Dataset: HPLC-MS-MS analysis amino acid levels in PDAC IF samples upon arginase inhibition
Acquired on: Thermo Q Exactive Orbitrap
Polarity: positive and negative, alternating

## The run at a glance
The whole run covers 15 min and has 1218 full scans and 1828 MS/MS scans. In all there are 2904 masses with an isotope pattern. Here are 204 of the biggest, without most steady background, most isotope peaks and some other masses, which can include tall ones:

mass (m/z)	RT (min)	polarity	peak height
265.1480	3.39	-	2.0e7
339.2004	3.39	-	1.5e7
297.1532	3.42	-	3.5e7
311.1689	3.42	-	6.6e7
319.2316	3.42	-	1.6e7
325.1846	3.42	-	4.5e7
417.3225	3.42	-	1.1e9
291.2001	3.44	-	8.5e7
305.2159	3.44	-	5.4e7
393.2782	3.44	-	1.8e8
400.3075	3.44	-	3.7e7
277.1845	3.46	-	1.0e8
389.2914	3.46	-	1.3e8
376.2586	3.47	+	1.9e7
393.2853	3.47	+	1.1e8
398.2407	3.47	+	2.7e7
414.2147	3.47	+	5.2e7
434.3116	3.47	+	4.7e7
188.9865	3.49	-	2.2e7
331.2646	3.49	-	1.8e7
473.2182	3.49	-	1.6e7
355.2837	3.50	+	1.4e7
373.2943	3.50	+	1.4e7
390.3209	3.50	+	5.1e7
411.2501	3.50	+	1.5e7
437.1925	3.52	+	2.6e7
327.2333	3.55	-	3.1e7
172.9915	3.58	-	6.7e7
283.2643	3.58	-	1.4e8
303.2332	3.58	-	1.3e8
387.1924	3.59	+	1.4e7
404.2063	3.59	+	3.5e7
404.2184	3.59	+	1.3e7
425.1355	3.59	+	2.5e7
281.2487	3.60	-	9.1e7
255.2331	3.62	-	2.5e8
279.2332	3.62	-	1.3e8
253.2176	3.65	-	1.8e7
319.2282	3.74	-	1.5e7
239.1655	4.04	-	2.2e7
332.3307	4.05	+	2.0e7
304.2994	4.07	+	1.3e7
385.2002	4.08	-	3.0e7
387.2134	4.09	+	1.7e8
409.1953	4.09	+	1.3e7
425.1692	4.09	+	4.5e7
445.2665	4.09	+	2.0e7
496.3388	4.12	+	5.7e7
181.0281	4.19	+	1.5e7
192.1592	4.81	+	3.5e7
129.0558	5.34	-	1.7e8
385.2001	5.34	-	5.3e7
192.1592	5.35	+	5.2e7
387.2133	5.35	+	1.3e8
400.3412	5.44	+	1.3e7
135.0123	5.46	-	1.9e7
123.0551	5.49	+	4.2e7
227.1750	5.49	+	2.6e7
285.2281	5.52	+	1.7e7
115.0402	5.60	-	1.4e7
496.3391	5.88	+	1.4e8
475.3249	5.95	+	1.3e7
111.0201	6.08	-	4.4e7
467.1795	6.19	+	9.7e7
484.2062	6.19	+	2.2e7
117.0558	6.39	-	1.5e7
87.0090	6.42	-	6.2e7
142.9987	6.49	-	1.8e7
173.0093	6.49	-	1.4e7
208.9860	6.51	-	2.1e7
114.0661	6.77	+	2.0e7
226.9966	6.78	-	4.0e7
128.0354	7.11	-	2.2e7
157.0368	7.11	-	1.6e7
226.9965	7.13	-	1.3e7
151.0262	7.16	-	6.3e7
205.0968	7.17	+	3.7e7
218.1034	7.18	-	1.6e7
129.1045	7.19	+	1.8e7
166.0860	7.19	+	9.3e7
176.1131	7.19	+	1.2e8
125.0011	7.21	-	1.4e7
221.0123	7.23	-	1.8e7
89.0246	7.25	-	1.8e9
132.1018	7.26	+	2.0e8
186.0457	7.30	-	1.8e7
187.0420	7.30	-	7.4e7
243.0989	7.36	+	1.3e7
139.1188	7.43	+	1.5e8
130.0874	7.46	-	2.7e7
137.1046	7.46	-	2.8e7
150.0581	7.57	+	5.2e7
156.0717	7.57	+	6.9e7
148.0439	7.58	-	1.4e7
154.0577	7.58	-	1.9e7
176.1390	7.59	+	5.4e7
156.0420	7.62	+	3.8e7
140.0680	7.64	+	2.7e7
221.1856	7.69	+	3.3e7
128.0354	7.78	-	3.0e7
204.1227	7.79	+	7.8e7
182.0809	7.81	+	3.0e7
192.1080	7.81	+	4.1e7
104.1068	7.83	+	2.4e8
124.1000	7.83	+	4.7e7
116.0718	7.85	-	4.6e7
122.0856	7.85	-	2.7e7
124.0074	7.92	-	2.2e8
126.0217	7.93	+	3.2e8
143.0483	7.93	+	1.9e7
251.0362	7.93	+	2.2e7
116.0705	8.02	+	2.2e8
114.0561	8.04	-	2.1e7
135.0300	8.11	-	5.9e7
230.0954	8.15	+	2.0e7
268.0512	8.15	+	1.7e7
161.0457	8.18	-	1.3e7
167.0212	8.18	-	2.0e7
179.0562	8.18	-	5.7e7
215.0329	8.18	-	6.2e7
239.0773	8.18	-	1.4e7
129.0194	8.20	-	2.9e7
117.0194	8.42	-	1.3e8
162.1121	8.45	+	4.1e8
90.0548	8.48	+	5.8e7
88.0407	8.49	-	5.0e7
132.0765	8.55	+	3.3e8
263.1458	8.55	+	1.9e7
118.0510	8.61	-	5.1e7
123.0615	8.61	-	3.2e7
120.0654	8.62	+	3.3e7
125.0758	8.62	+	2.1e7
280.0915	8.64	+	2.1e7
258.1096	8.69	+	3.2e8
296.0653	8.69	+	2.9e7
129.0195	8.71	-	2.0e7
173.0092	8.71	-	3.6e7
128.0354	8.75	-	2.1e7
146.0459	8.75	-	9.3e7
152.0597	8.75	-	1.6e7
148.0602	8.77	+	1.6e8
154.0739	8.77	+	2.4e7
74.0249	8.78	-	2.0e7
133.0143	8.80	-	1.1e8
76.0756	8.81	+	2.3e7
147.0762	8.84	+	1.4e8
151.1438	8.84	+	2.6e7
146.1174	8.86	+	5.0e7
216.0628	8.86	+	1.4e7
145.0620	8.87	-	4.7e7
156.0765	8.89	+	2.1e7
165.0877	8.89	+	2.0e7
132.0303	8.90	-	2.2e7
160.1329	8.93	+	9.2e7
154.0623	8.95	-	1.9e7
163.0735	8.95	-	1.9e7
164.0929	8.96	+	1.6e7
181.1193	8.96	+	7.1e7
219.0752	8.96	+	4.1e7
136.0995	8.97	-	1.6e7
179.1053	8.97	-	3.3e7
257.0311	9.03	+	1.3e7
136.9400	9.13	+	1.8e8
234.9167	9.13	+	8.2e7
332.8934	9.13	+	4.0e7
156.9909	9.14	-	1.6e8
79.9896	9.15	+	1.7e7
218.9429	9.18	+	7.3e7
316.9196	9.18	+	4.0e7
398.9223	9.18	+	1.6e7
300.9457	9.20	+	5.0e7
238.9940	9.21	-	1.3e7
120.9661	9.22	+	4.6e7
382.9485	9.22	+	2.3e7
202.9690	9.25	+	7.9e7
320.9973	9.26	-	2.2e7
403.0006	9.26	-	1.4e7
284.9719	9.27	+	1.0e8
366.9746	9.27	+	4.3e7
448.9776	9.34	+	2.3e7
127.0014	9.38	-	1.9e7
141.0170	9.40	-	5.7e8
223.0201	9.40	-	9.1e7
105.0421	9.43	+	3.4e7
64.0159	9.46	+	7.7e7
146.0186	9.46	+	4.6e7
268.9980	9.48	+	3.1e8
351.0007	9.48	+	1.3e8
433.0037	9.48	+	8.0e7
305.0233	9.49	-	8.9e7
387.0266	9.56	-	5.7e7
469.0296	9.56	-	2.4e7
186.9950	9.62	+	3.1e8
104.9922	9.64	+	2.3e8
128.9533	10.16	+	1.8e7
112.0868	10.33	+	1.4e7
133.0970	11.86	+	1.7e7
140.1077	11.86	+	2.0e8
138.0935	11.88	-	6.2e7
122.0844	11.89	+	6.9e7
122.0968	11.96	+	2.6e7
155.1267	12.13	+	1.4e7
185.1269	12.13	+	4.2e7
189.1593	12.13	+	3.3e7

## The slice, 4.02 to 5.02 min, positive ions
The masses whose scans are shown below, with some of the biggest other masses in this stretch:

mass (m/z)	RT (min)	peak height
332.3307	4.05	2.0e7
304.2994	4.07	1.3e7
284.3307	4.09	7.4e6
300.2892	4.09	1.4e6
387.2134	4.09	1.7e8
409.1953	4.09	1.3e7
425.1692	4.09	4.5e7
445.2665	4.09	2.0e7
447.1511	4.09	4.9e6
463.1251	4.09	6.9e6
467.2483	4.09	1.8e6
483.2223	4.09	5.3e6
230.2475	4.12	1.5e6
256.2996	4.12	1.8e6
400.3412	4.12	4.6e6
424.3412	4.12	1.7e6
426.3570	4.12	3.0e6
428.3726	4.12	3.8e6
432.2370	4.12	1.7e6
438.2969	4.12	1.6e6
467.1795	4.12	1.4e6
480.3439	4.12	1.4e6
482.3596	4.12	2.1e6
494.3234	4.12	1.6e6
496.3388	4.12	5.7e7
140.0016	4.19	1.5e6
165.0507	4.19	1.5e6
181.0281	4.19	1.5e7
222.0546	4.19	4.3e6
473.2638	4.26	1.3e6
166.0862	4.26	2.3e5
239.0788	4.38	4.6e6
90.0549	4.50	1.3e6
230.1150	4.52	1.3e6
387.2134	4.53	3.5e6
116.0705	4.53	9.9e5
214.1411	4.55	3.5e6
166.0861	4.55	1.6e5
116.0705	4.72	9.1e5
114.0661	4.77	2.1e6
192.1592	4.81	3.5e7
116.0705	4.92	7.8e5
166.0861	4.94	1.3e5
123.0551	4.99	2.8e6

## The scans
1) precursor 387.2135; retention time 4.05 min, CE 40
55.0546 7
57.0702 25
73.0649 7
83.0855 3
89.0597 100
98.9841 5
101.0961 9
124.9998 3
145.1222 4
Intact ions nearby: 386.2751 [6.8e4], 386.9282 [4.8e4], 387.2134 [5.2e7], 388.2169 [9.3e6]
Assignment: Tentatively bis[2-(2-butoxyethoxy)ethyl] hydrogen phosphate, CCCCOCCOCCOP(=O)(O)OCCOCCOCCCC (C16H35O8P, [M+H]+).
Peak assignments: 55.0546 C4H7+; 57.0702 C4H9+; 73.0649 C4H9O+; 89.0597 C4H9O2+; 98.9841 H4O4P+; 101.0961 C6H13O+
Ranked candidates for C16H35O8P [M+H]+: bis[2-(2-butoxyethoxy)ethyl] hydrogen phosphate, CCCCOCCOCCOP(=O)(O)OCCOCCOCCCC, p=70%; something else, p=30%

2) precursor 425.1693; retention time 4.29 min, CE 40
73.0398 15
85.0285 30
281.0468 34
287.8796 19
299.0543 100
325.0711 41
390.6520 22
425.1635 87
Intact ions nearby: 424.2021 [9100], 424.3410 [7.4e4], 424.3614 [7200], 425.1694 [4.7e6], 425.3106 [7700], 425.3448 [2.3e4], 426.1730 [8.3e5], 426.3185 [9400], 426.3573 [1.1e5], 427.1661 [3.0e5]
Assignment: This mass peaks at the same time as that of scan 1, and together they fit one molecule, C16H35O8P, as [M+H]+ there and [M+K]+ here. From this scan alone: Fragments with one fitting formula: 85.0285 C4H5O2+, 73.0398 C2H5N2O+.

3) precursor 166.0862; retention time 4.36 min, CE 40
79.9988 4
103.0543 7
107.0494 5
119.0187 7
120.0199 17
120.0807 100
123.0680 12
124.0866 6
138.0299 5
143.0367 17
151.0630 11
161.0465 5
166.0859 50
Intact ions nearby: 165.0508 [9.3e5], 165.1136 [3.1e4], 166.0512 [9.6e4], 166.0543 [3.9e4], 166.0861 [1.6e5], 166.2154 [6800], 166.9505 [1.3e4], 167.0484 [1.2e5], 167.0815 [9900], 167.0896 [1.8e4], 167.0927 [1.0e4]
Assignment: Ion C9H12NO2+, likely [M+H]+ of C9H11NO2; structure open. The spectrum may be mixed.
Peak assignments: 103.0543 C8H7+ loss of CH5NO2; 107.0494 C7H7O+ loss of C2H5NO; 120.0199 C7H4O2+•; 120.0807 C8H10N+ loss of CH2O2; 123.0680 C7H9NO+•; 151.0630 C8H9NO2+•; 166.0859 C9H12NO2+ precursor
Ranked candidates: Cinnamic acid, O=C(O)C=Cc1ccccc1 as [M+NH4]+, p=15%; Phenylalanine, NC(Cc1ccccc1)C(=O)O as [M+H]+, p=10%; something else, p=75%

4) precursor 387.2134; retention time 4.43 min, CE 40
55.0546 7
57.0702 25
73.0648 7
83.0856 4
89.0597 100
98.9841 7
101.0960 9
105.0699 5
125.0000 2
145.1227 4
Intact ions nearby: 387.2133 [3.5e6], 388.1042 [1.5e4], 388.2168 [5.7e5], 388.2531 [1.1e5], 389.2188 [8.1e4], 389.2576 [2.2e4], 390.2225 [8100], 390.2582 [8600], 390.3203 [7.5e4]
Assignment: Tentatively bis[2-(2-butoxyethoxy)ethyl] hydrogen phosphate, CCCCOCCOCCOP(=O)(O)OCCOCCOCCCC (C16H35O8P, [M+H]+). Class: Organic phosphoric acids and derivatives.
Peak assignments: 55.0546 C4H7+; 57.0702 C4H9+; 73.0648 C4H9O+; 89.0597 C4H9O2+; 98.9841 H4O4P+; 101.0960 C6H13O+; 105.0699 C8H9+; 145.1227 C8H17O2+
Ranked candidates for C16H35O8P [M+H]+: bis[2-(2-butoxyethoxy)ethyl] hydrogen phosphate, CCCCOCCOCCOP(=O)(O)OCCOCCOCCCC, p=69%; something else, p=31%

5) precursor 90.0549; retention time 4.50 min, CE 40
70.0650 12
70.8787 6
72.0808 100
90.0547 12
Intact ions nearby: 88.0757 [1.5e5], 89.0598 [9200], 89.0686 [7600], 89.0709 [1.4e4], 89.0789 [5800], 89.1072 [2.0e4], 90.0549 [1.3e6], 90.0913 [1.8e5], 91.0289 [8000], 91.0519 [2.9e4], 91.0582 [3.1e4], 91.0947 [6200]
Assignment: Best ion formula, uncertain: C3H8NO2+. Some main peaks are unassigned, so the spectrum may be mixed.

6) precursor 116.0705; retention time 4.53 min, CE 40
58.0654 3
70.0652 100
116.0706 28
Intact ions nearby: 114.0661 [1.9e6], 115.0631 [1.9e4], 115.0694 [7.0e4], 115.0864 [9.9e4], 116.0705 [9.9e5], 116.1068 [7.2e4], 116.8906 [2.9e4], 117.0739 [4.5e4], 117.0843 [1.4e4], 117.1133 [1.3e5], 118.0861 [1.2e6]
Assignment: Ion C5H10NO2+, likely [M+H]+ of C5H9NO2; structure open. Class: Carboxylic acids and derivatives.
Peak assignments: 70.0652 C4H8N+ loss of CH2O2; 116.0706 C5H10NO2+ precursor
Ranked candidates for C5H9NO2 [M+H]+: Proline, O=C(O)C1CCCN1, p=34%; something else, p=66%

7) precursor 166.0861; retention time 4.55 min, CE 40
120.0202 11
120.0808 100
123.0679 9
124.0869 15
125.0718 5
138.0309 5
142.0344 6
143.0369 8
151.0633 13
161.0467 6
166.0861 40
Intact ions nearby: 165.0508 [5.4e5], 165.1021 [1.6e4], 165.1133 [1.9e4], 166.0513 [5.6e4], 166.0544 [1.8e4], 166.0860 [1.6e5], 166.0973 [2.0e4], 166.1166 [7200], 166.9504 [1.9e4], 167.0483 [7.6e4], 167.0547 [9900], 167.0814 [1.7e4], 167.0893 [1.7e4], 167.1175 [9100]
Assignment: Tentatively Phenylalanine, NC(Cc1ccccc1)C(=O)O (C9H11NO2, [M+H]+).
Peak assignments: 120.0202 C7H4O2+•; 120.0808 C8H10N+ loss of CH2O2; 151.0633 C8H9NO2+•; 166.0861 C9H12NO2+ precursor
Ranked candidates for C9H11NO2 [M+H]+: Phenylalanine, NC(Cc1ccccc1)C(=O)O, p=69%; something else, p=31%

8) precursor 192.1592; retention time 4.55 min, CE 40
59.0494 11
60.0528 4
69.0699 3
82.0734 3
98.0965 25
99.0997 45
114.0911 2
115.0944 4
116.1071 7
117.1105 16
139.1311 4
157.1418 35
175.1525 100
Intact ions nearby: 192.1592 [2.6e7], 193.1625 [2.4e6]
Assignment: Composition C9H22NO3+; not identified further. Some main peaks are unassigned, so the spectrum may be mixed.

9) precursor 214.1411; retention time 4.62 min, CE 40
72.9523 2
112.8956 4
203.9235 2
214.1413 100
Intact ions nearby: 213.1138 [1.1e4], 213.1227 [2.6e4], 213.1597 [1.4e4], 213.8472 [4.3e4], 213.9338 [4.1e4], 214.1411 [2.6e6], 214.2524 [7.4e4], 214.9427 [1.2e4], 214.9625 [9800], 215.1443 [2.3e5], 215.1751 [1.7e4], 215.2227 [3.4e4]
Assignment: Composition C9H21NNaO3+; not identified further. Another ion of the same compound would help confirm this.

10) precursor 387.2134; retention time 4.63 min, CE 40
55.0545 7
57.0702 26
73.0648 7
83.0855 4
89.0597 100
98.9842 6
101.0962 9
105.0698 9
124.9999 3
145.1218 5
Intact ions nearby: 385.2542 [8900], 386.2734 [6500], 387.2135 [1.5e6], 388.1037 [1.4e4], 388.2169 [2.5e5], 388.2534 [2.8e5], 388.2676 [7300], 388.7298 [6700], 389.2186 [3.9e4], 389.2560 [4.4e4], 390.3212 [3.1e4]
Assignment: Tentatively bis[2-(2-butoxyethoxy)ethyl] hydrogen phosphate, CCCCOCCOCCOP(=O)(O)OCCOCCOCCCC (C16H35O8P, [M+H]+). Class: Organic phosphoric acids and derivatives.
Peak assignments: 55.0545 C4H7+; 57.0702 C4H9+; 73.0648 C4H9O+; 89.0597 C4H9O2+; 98.9842 H4O4P+; 101.0962 C6H13O+; 105.0698 C8H9+; 145.1218 C8H17O2+
Ranked candidates for C16H35O8P [M+H]+: bis[2-(2-butoxyethoxy)ethyl] hydrogen phosphate, CCCCOCCOCCOP(=O)(O)OCCOCCOCCCC, p=69%; something else, p=31%

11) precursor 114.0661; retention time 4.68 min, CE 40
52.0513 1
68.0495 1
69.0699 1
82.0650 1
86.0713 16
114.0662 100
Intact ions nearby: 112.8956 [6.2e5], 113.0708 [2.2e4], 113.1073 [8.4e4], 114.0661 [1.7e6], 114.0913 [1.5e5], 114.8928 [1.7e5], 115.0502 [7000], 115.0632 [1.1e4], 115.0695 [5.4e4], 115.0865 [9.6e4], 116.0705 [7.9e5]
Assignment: Ion C4H8N3O+, likely [M+H]+ of C4H7N3O; structure open.
Peak assignments: 86.0713 C3H8N3+ loss of CO; 114.0662 C4H8N3O+ precursor
Ranked candidates for C4H7N3O [M+H]+: Creatinine, CN1CC(=O)NC1=N, p=11%; something else, p=89%

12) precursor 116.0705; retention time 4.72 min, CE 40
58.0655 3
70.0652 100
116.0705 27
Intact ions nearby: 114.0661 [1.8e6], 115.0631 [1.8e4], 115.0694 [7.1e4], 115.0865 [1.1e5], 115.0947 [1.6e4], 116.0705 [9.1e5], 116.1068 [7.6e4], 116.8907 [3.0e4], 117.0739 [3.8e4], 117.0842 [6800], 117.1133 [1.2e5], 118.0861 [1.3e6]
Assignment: Tentatively Proline, O=C(O)C1CCCN1 (C5H9NO2, [M+H]+). Class: Carboxylic acids and derivatives.
Peak assignments: 70.0652 C4H8N+ loss of CH2O2; 116.0705 C5H10NO2+ precursor
Ranked candidates for C5H9NO2 [M+H]+: Proline, O=C(O)C1CCCN1, p=59%; something else, p=41%

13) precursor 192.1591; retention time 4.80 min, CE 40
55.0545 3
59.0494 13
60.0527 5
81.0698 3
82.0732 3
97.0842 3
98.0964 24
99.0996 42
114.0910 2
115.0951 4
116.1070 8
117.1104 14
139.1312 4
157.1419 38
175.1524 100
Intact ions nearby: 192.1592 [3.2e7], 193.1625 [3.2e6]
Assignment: Composition C9H22NO3+; not identified further. Some main peaks are unassigned, so the spectrum may be mixed.

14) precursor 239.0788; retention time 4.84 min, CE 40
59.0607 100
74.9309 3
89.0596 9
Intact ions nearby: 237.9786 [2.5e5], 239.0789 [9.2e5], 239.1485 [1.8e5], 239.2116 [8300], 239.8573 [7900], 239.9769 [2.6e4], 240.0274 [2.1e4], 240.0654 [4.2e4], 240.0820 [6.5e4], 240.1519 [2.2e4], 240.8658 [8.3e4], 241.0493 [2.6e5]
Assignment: Tentative formulas, best first: C7H16N2O5P+, score 0.28. Fragments with one fitting formula: 89.0596 C4H9O2+, 59.0607 C2H7N2+.

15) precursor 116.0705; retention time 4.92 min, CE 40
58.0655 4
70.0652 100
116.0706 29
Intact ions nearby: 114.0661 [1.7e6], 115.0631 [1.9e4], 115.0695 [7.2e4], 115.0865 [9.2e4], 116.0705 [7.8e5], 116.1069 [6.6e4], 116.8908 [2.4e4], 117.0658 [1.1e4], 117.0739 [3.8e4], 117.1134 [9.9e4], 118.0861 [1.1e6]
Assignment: Tentatively Proline, O=C(O)C1CCCN1 (C5H9NO2, [M+H]+). Class: Carboxylic acids and derivatives.
Peak assignments: 70.0652 C4H8N+ loss of CH2O2; 116.0706 C5H10NO2+ precursor
Ranked candidates for C5H9NO2 [M+H]+: Proline, O=C(O)C1CCCN1, p=59%; something else, p=41%

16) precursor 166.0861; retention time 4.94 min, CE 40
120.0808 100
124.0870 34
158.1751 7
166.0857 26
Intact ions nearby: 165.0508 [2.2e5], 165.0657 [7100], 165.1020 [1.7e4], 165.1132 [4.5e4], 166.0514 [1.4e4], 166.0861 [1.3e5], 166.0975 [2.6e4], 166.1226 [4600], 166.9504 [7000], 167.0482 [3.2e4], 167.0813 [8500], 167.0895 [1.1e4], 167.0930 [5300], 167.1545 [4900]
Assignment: Ion C9H12NO2+, likely [M+H]+ of C9H11NO2; structure open.
Peak assignments: 120.0808 C8H10N+ loss of CH2O2; 166.0857 C9H12NO2+ precursor
Ranked candidates for C9H11NO2 [M+H]+: Phenylalanine, NC(Cc1ccccc1)C(=O)O, p=10%; something else, p=90%

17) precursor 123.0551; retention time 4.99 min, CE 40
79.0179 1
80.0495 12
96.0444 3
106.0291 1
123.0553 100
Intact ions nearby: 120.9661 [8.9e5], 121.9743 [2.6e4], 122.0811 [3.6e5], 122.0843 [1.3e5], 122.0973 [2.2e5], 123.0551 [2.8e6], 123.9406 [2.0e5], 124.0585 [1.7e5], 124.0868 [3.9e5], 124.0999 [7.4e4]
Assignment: [M+H]+ of C6H6N2O, probably Nicotinamide, NC(=O)c1cccnc1. Class: Pyridines and derivatives.
Peak assignments: 79.0179 C5H3O+ loss of CH4N2; 80.0495 C5H6N+ loss of HNCO; 96.0444 C5H6NO+ loss of HCN; 106.0291 C6H4NO+ loss of NH3; 123.0553 C6H7N2O+ precursor
Ranked candidates for C6H6N2O [M+H]+: Nicotinamide, NC(=O)c1cccnc1, p=87%; something else, p=13%

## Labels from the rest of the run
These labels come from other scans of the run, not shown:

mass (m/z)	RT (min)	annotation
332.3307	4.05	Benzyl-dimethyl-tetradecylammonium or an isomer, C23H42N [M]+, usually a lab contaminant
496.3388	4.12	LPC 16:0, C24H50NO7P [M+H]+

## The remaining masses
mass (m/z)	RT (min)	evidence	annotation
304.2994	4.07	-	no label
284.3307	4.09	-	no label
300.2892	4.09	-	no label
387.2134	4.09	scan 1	tentatively bis[2-(2-butoxyethoxy)ethyl] hydrogen phosphate, C16H35O8P [M+H]+, usually a lab contaminant
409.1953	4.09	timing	probably [M+Na]+ of the molecule that gives 387.2134 (C16H35O8P), usually a lab contaminant
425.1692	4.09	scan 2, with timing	probably [M+K]+ of the molecule that gives 387.2134 (C16H35O8P), usually a lab contaminant
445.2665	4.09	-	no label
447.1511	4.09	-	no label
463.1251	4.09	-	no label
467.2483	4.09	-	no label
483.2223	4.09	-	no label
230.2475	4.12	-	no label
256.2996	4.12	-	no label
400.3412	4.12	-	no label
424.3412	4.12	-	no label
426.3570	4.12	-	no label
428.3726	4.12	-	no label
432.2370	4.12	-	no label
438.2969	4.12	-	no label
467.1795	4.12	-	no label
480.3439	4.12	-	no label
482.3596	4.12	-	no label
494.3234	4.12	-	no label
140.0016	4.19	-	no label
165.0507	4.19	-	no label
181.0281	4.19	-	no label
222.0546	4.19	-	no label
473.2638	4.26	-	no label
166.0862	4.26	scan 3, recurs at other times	probably C9H11NO2 [M+H]+ (the spectrum may be mixed) (perhaps background, or a peak's tail)
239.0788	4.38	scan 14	no label
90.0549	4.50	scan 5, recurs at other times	tentatively C3H8NO2+ (the spectrum may be mixed) (perhaps background, or a peak's tail)
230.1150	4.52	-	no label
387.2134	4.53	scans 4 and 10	tentatively bis[2-(2-butoxyethoxy)ethyl] hydrogen phosphate, C16H35O8P [M+H]+, usually a lab contaminant
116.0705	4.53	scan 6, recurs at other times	probably C5H9NO2 [M+H]+ (perhaps background, or a peak's tail)
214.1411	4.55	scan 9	probably C9H21NNaO3+
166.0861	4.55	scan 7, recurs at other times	tentatively Phenylalanine, C9H11NO2 [M+H]+ (perhaps background, or a peak's tail)
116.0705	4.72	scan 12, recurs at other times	tentatively Proline, C5H9NO2 [M+H]+ (perhaps background, or a peak's tail)
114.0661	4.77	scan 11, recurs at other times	probably C4H7N3O [M+H]+ (perhaps background, or a peak's tail)
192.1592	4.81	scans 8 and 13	probably C9H22NO3+ (the spectrum may be mixed)
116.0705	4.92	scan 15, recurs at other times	tentatively Proline, C5H9NO2 [M+H]+ (perhaps background, or a peak's tail)
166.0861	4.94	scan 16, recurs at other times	probably C9H11NO2 [M+H]+ (perhaps background, or a peak's tail)
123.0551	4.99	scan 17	likely Nicotinamide, C6H6N2O [M+H]+

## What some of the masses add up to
- At 4.09 min, 3 masses probably come from one molecule, tentatively bis[2-(2-butoxyethoxy)ethyl] hydrogen phosphate (C16H35O8P), usually a lab contaminant: 387.2134 [M+H]+, 409.1953 [M+Na]+ and 425.1692 [M+K]+.